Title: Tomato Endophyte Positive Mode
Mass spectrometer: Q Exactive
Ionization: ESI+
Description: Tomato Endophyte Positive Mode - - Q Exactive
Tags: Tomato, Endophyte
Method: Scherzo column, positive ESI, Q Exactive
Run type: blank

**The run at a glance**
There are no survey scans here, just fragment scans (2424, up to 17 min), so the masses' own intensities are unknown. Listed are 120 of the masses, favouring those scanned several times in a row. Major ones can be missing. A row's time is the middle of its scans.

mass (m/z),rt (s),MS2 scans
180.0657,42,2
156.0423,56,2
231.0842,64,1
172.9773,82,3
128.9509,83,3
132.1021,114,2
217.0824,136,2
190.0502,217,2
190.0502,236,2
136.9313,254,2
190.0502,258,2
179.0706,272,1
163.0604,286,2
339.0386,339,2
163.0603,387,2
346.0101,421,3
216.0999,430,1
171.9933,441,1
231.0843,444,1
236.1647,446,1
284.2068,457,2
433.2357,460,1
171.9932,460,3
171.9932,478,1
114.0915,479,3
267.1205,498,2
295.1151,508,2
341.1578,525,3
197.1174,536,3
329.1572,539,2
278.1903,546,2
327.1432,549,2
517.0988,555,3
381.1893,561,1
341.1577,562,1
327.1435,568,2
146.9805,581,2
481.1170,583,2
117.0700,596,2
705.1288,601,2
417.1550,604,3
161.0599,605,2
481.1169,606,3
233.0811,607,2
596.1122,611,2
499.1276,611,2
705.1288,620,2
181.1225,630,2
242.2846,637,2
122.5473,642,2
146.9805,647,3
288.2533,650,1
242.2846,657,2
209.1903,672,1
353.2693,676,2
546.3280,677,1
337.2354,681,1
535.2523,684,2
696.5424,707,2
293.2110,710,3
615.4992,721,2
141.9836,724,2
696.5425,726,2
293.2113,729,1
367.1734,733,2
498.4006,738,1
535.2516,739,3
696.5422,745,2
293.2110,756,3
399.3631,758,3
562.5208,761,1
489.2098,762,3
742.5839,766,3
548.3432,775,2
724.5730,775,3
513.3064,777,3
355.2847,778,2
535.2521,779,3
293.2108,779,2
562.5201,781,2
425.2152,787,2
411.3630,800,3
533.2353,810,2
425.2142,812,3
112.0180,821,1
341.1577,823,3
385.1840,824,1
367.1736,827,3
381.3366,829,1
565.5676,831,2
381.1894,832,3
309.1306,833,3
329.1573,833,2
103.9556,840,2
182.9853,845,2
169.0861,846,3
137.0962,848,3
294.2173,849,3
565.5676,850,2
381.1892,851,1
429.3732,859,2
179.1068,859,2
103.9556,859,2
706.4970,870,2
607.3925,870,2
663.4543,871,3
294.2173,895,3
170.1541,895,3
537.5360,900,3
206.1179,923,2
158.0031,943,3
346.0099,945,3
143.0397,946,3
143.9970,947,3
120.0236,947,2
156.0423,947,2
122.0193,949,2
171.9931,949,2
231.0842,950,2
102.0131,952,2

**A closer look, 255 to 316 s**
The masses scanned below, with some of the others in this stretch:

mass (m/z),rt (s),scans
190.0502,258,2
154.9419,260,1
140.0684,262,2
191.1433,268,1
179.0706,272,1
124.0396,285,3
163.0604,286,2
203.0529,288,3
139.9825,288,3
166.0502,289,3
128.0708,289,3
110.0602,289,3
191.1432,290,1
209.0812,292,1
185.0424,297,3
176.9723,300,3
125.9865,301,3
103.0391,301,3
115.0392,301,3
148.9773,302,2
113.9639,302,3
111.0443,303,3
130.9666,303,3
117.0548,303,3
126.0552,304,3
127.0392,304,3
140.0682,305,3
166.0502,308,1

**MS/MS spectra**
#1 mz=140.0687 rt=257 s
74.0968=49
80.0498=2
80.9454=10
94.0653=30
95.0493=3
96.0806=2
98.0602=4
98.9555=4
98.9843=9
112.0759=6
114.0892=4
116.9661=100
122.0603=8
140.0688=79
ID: Reads as inorganic or metal-containing ion. This scan alone may not settle the call. Estimated probability 0.77.

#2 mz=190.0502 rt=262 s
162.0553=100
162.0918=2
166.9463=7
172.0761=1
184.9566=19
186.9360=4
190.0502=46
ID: Likely formula C10H7NO3 ([M+H]+, ion C10H8NO3+). Estimated probability 0.97.
Ranked candidates for C10H7NO3 [M+H]+: Kynurenic acid, O=C(O)c1cc(=O)c2ccccc2[nH]1, p=39%; 8-hydroxy-2-quinolinecarboxylic acid, O=C(O)c1ccc2cccc(O)c2n1, p=6%; not listed, p=55%
Peak formulas, by exact mass: 190.0502 = C10H8NO3+ (precursor); 162.0553 = C9H8NO2+ (CO lost)

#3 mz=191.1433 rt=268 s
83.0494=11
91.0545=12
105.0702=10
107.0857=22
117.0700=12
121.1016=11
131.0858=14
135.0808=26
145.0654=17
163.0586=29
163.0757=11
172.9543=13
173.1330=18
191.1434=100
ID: The ion is C13H19O+. Estimated probability 0.99.
Peak formulas, by exact mass: 191.1434 = C13H19O+ (precursor); 173.1330 = C13H17+ (H2O lost); 135.0808 = C9H11O+ (C4H8 lost); 131.0858 = C10H11+ (C3H8O lost); 121.1016 = C9H13+ (C4H6O lost); 117.0700 = C9H9+ (C4H10O lost); 107.0857 = C8H11+ (C5H8O lost); 105.0702 = C8H9+ (C5H10O lost); 91.0545 = C7H7+ (C6H12O lost); 83.0494 = C5H7O+ (C8H12 lost)

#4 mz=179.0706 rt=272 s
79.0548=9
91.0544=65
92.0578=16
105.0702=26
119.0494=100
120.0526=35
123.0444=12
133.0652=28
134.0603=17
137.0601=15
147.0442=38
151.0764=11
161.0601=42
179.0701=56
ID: Likely formula C10H10O3 ([M+H]+, ion C10H11O3+). Estimated probability 0.97.
Ranked candidates for C10H10O3 [M+H]+: Coniferyl aldehyde, COc1cc(C=CC=O)ccc1O, p=11%; not listed, p=89%
Peak formulas, by exact mass: 179.0701 = C10H11O3+ (precursor); 161.0601 = C10H9O2+ (H2O lost); 151.0764 = C9H11O2+ (CO lost); 147.0442 = C9H7O2+ (CH4O lost); 137.0601 = C8H9O2+ (C2H2O lost); 133.0652 = C9H9O+ (CH2O2 lost); 123.0444 = C7H7O2+ (C3H4O lost); 119.0494 = C8H7O+ (C2H4O2 lost); 105.0702 = C8H9+ (C2H2O3 lost); 91.0544 = C7H7+ (C3H4O3 lost); 79.0548 = C6H7+ (C4H4O3 lost)

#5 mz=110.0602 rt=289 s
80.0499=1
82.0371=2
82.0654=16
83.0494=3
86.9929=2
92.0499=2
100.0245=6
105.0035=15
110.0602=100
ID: The ion is C6H8NO+.

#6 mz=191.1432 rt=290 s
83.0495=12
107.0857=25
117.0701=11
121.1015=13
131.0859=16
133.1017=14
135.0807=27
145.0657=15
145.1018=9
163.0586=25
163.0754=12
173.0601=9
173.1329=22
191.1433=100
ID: The ion is C13H19O+. Estimated probability 0.99.
Peak formulas, by exact mass: 191.1433 = C13H19O+ (precursor); 173.1329 = C13H17+ (H2O lost); 145.1018 = C11H13+ (C2H6O lost); 135.0807 = C9H11O+ (C4H8 lost); 133.1017 = C10H13+ (C3H6O lost); 131.0859 = C10H11+ (C3H8O lost); 121.1015 = C9H13+ (C4H6O lost); 117.0701 = C9H9+ (C4H10O lost); 107.0857 = C8H11+ (C5H8O lost); 83.0495 = C5H7O+ (C8H12 lost)

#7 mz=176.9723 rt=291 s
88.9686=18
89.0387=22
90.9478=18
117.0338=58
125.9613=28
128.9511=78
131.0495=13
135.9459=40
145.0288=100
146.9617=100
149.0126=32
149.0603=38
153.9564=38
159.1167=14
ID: Likely iron adduct ion: FeC4H6N2ONa+. Estimated probability 0.93.

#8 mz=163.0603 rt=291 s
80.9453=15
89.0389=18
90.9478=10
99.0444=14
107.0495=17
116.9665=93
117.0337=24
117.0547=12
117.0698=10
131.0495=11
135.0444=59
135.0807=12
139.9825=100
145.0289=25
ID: Ion formula probably C6H11O5+. Some main peaks are unassigned, so the spectrum may be mixed.

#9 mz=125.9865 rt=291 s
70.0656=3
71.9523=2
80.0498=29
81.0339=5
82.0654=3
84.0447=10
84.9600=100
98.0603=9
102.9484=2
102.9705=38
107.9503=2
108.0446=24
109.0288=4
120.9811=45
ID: Likely calcium adduct ion: CaC3H4NO2+. Estimated probability 0.65.

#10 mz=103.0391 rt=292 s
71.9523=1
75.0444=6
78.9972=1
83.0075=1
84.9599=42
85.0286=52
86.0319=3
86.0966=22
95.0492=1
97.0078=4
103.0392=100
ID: Neutral losses: H2O to 85.0286, CO to 75.0444. Low-mass fragments fit 85.0286 C4H5O2+, 75.0444 C3H7O2+. No confident formula. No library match.

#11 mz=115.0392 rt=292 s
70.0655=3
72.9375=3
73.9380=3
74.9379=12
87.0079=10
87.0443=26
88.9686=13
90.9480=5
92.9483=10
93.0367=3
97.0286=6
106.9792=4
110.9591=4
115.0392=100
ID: Neutral losses: H2O to 97.0286, CO to 87.0443, C2H4 to 87.0079. Low-mass fragments fit 87.0443 C4H7O2+, 87.0079 C3H3O3+. No confident formula. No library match.

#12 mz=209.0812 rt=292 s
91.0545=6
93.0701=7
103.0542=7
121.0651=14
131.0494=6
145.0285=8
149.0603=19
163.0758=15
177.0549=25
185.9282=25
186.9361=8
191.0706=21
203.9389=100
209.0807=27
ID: The ion is C11H13O4+.

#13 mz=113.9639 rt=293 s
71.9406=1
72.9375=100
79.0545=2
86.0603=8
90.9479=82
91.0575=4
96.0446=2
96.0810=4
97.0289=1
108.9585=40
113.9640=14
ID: Likely iron adduct ion: FeC2H4NO+. Estimated probability 0.97.

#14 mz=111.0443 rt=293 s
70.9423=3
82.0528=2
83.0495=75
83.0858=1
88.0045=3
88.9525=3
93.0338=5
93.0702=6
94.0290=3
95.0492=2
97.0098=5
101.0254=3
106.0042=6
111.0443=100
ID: Likely formula C6H6O2 ([M+H]+, ion C6H7O2+). Estimated probability 0.82.
Ranked candidates for C6H6O2 [M+H]+: Hydroquinone, Oc1ccc(O)cc1, p=9%; Resorcinol, Oc1cccc(O)c1, p=6%; Catechol, Oc1ccccc1O, p=6%; 5-Methylfurfural, Cc1ccc(C=O)o1, p=4%; not listed, p=75%
Peak formulas, by exact mass: 111.0443 = C6H7O2+ (precursor); 93.0338 = C6H5O+ (H2O lost); 83.0495 = C5H7O+ (CO lost)

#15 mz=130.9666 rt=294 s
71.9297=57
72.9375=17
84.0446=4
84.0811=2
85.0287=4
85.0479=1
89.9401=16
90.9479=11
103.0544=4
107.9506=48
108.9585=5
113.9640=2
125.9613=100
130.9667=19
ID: Reads as inorganic or metal-containing ion. Estimated probability 0.80.

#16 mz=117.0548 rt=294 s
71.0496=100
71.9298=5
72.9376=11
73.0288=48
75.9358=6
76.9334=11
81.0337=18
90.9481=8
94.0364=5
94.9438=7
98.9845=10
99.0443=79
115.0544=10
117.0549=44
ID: Likely formula C5H8O3 ([M+H]+, ion C5H9O3+). Estimated probability 0.73.
Peak formulas, by exact mass: 117.0549 = C5H9O3+ (precursor); 99.0443 = C5H7O2+ (H2O lost); 81.0337 = C5H5O+ (2 H2O lost); 73.0288 = C3H5O2+ (C2H4O lost); 71.0496 = C4H7O+ (CH2O2 lost)

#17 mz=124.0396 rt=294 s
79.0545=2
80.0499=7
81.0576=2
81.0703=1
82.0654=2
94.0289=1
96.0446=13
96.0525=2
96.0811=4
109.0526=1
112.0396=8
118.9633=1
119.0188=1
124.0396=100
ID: Ion formula probably C6H6NO2+. May be an in-source fragment. Estimated probability 0.78.
Peak formulas, by exact mass: 124.0396 = C6H6NO2+ (precursor); 96.0446 = C5H6NO+ (CO lost); 94.0289 = C5H4NO+ (CH2O lost); 80.0499 = C5H6N+ (CO2 lost)

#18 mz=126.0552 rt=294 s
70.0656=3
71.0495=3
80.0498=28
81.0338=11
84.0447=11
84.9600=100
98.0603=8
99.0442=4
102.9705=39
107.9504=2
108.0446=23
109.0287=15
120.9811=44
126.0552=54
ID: Likely formula C6H7NO2 ([M+H]+, ion C6H8NO2+). Some main peaks are unassigned, so the spectrum may be mixed.

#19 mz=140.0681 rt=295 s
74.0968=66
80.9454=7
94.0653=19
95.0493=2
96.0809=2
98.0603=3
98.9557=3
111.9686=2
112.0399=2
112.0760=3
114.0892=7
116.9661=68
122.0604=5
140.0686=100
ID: Reads as inorganic or metal-containing ion. This scan alone may not settle the call. Estimated probability 0.78.

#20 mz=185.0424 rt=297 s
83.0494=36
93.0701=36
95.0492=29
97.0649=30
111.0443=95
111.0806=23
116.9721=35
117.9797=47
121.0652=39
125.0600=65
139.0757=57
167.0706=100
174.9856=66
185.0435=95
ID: Ion formula probably C6H10NaO5+. Some main peaks are unassigned, so the spectrum may be mixed.

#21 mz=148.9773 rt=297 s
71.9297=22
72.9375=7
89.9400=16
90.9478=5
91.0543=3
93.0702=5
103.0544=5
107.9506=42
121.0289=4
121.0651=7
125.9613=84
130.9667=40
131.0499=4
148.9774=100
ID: Likely iron adduct ion: FeC2H7NO3+. Estimated probability 0.97.

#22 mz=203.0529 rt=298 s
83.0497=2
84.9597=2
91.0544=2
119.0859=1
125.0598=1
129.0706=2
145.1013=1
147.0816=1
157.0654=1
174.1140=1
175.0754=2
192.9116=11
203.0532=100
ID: Ion formula probably C6H12NaO6+. This ion alone may not settle the call.

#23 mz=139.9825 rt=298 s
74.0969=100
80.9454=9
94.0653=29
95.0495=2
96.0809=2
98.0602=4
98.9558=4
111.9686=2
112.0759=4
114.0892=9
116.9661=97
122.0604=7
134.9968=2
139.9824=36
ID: Reads as inorganic or metal-containing ion. This scan alone may not settle the call. Estimated probability 0.78.

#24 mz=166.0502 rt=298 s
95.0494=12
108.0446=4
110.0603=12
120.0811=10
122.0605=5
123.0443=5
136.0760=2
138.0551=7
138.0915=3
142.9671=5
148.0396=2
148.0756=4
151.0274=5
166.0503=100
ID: Likely formula C8H7NO3 ([M+H]+, ion C8H8NO3+). Estimated probability 0.87.
Ranked candidates for C8H7NO3 [M+H]+: Coixol, COc1ccc2nc(O)oc2c1, p=45%; 5-methoxy-3H-1,3-benzoxazol-2-one, COc1ccc2oc(=O)[nH]c2c1, p=11%; not listed, p=44%
Peak formulas, by exact mass: 166.0503 = C8H8NO3+ (precursor); 151.0274 = C7H5NO3+•; 148.0396 = C8H6NO2+ (H2O lost); 138.0551 = C7H8NO2+ (CO lost); 123.0443 = C7H7O2+ (HNCO lost); 122.0605 = C7H8NO+ (CO2 lost); 110.0603 = C6H8NO+ (C2O2 lost); 108.0446 = C6H6NO+ (C2H2O2 lost); 95.0494 = C6H7O+ (C2HNO2 lost)

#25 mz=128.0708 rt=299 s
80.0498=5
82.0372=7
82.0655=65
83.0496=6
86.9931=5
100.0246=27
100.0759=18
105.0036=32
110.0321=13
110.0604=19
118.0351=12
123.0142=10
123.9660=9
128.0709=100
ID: The ion is C6H10NO2+.

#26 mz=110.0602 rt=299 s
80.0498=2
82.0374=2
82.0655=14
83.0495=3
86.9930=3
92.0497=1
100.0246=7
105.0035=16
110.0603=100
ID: The ion is C6H8NO+.

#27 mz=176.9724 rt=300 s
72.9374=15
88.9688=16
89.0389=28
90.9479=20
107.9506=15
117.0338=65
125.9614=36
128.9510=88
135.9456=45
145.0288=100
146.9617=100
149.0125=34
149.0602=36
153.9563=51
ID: Likely iron adduct ion: FeC4H6N2ONa+. Estimated probability 0.93.

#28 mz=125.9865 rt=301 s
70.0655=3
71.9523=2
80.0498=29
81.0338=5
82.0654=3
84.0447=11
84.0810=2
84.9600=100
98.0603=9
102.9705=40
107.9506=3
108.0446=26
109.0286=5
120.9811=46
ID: Likely calcium adduct ion: CaC3H4NO2+. Estimated probability 0.65.

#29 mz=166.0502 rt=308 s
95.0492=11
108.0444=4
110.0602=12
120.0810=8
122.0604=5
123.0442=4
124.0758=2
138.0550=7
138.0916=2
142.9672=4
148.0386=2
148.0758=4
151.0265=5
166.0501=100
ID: Likely formula C8H7NO3 ([M+H]+, ion C8H8NO3+). Estimated probability 0.87.
Ranked candidates for C8H7NO3 [M+H]+: Coixol, COc1ccc2nc(O)oc2c1, p=45%; 5-methoxy-3H-1,3-benzoxazol-2-one, COc1ccc2oc(=O)[nH]c2c1, p=11%; not listed, p=44%
Peak formulas, by exact mass: 166.0501 = C8H8NO3+ (precursor); 151.0265 = C7H5NO3+•; 148.0386 = C8H6NO2+ (H2O lost); 138.0550 = C7H8NO2+ (CO lost); 123.0442 = C7H7O2+ (HNCO lost); 122.0604 = C7H8NO+ (CO2 lost); 110.0602 = C6H8NO+ (C2O2 lost); 108.0444 = C6H6NO+ (C2H2O2 lost); 95.0492 = C6H7O+ (C2HNO2 lost)

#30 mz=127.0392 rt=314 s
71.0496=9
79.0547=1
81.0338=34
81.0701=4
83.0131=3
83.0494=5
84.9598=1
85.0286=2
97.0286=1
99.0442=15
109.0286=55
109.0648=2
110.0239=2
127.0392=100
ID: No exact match. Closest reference: a known compound, Cc1cc(O)c(C)o1 ([M+H]+ 113.0597), shifted by +13.9793 (+O -H2). Formula C6H6O3, [M+H]+. Reads as CH2 oxidized to a carbonyl. The formula is firmer than the structure.
Peak formulas, by exact mass: 127.0392 = C6H7O3+ (precursor); 109.0286 = C6H5O2+ (H2O lost); 99.0442 = C5H7O2+ (CO lost); 85.0286 = C4H5O2+ (C2H2O lost); 83.0131 = C4H3O2+ (C2H4O lost); 81.0338 = C5H5O+ (CH2O2 lost); 71.0496 = C4H7O+ (C2O2 lost)

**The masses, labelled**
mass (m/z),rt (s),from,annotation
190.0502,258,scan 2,probably C10H7NO3 [M+H]+
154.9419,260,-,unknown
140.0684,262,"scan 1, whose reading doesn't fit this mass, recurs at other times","unknown (perhaps background, or a peak's tail)"
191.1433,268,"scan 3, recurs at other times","C13H19O+ (perhaps background, or a peak's tail)"
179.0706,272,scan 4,probably C10H10O3 [M+H]+
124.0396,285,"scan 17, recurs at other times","tentatively C6H6NO2+ (perhaps background, or a peak's tail)"
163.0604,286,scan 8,tentatively C6H11O5+ (the spectrum may be mixed)
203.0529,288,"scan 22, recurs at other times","tentatively C6H12NaO6+ (perhaps background, or a peak's tail)"
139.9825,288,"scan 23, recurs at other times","probably an inorganic or metal-containing ion (perhaps background, or a peak's tail)"
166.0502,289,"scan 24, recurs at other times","probably C8H7NO3 [M+H]+ (perhaps background, or a peak's tail)"
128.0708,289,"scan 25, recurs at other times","probably C6H10NO2+ (perhaps background, or a peak's tail)"
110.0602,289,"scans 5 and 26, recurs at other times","probably C6H8NO+ (perhaps background, or a peak's tail)"
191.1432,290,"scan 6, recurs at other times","C13H19O+ (perhaps background, or a peak's tail)"
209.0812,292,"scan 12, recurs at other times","probably C11H13O4+ (perhaps background, or a peak's tail)"
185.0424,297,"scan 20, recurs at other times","tentatively C6H10NaO5+ (the spectrum may be mixed) (perhaps background, or a peak's tail)"
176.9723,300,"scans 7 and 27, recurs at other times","probably an iron adduct ion (perhaps background, or a peak's tail)"
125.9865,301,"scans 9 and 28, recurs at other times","probably a calcium adduct ion (perhaps background, or a peak's tail)"
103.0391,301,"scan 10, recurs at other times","unknown (perhaps background, or a peak's tail)"
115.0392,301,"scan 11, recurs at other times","unknown (perhaps background, or a peak's tail)"
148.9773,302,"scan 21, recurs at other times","probably an iron adduct ion (perhaps background, or a peak's tail)"
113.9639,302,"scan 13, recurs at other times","probably an iron adduct ion (perhaps background, or a peak's tail)"
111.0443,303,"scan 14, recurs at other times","probably C6H6O2 [M+H]+ (perhaps background, or a peak's tail)"
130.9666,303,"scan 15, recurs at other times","probably an inorganic or metal-containing ion (perhaps background, or a peak's tail)"
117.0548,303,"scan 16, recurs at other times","probably C5H8O3 [M+H]+ (perhaps background, or a peak's tail)"
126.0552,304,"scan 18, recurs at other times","probably C6H7NO2 [M+H]+ (the spectrum may be mixed) (perhaps background, or a peak's tail)"
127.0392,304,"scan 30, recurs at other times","probably C6H6O3 [M+H]+ (perhaps background, or a peak's tail)"
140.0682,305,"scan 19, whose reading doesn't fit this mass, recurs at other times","unknown (perhaps background, or a peak's tail)"
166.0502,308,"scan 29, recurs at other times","probably C8H7NO3 [M+H]+ (perhaps background, or a peak's tail)"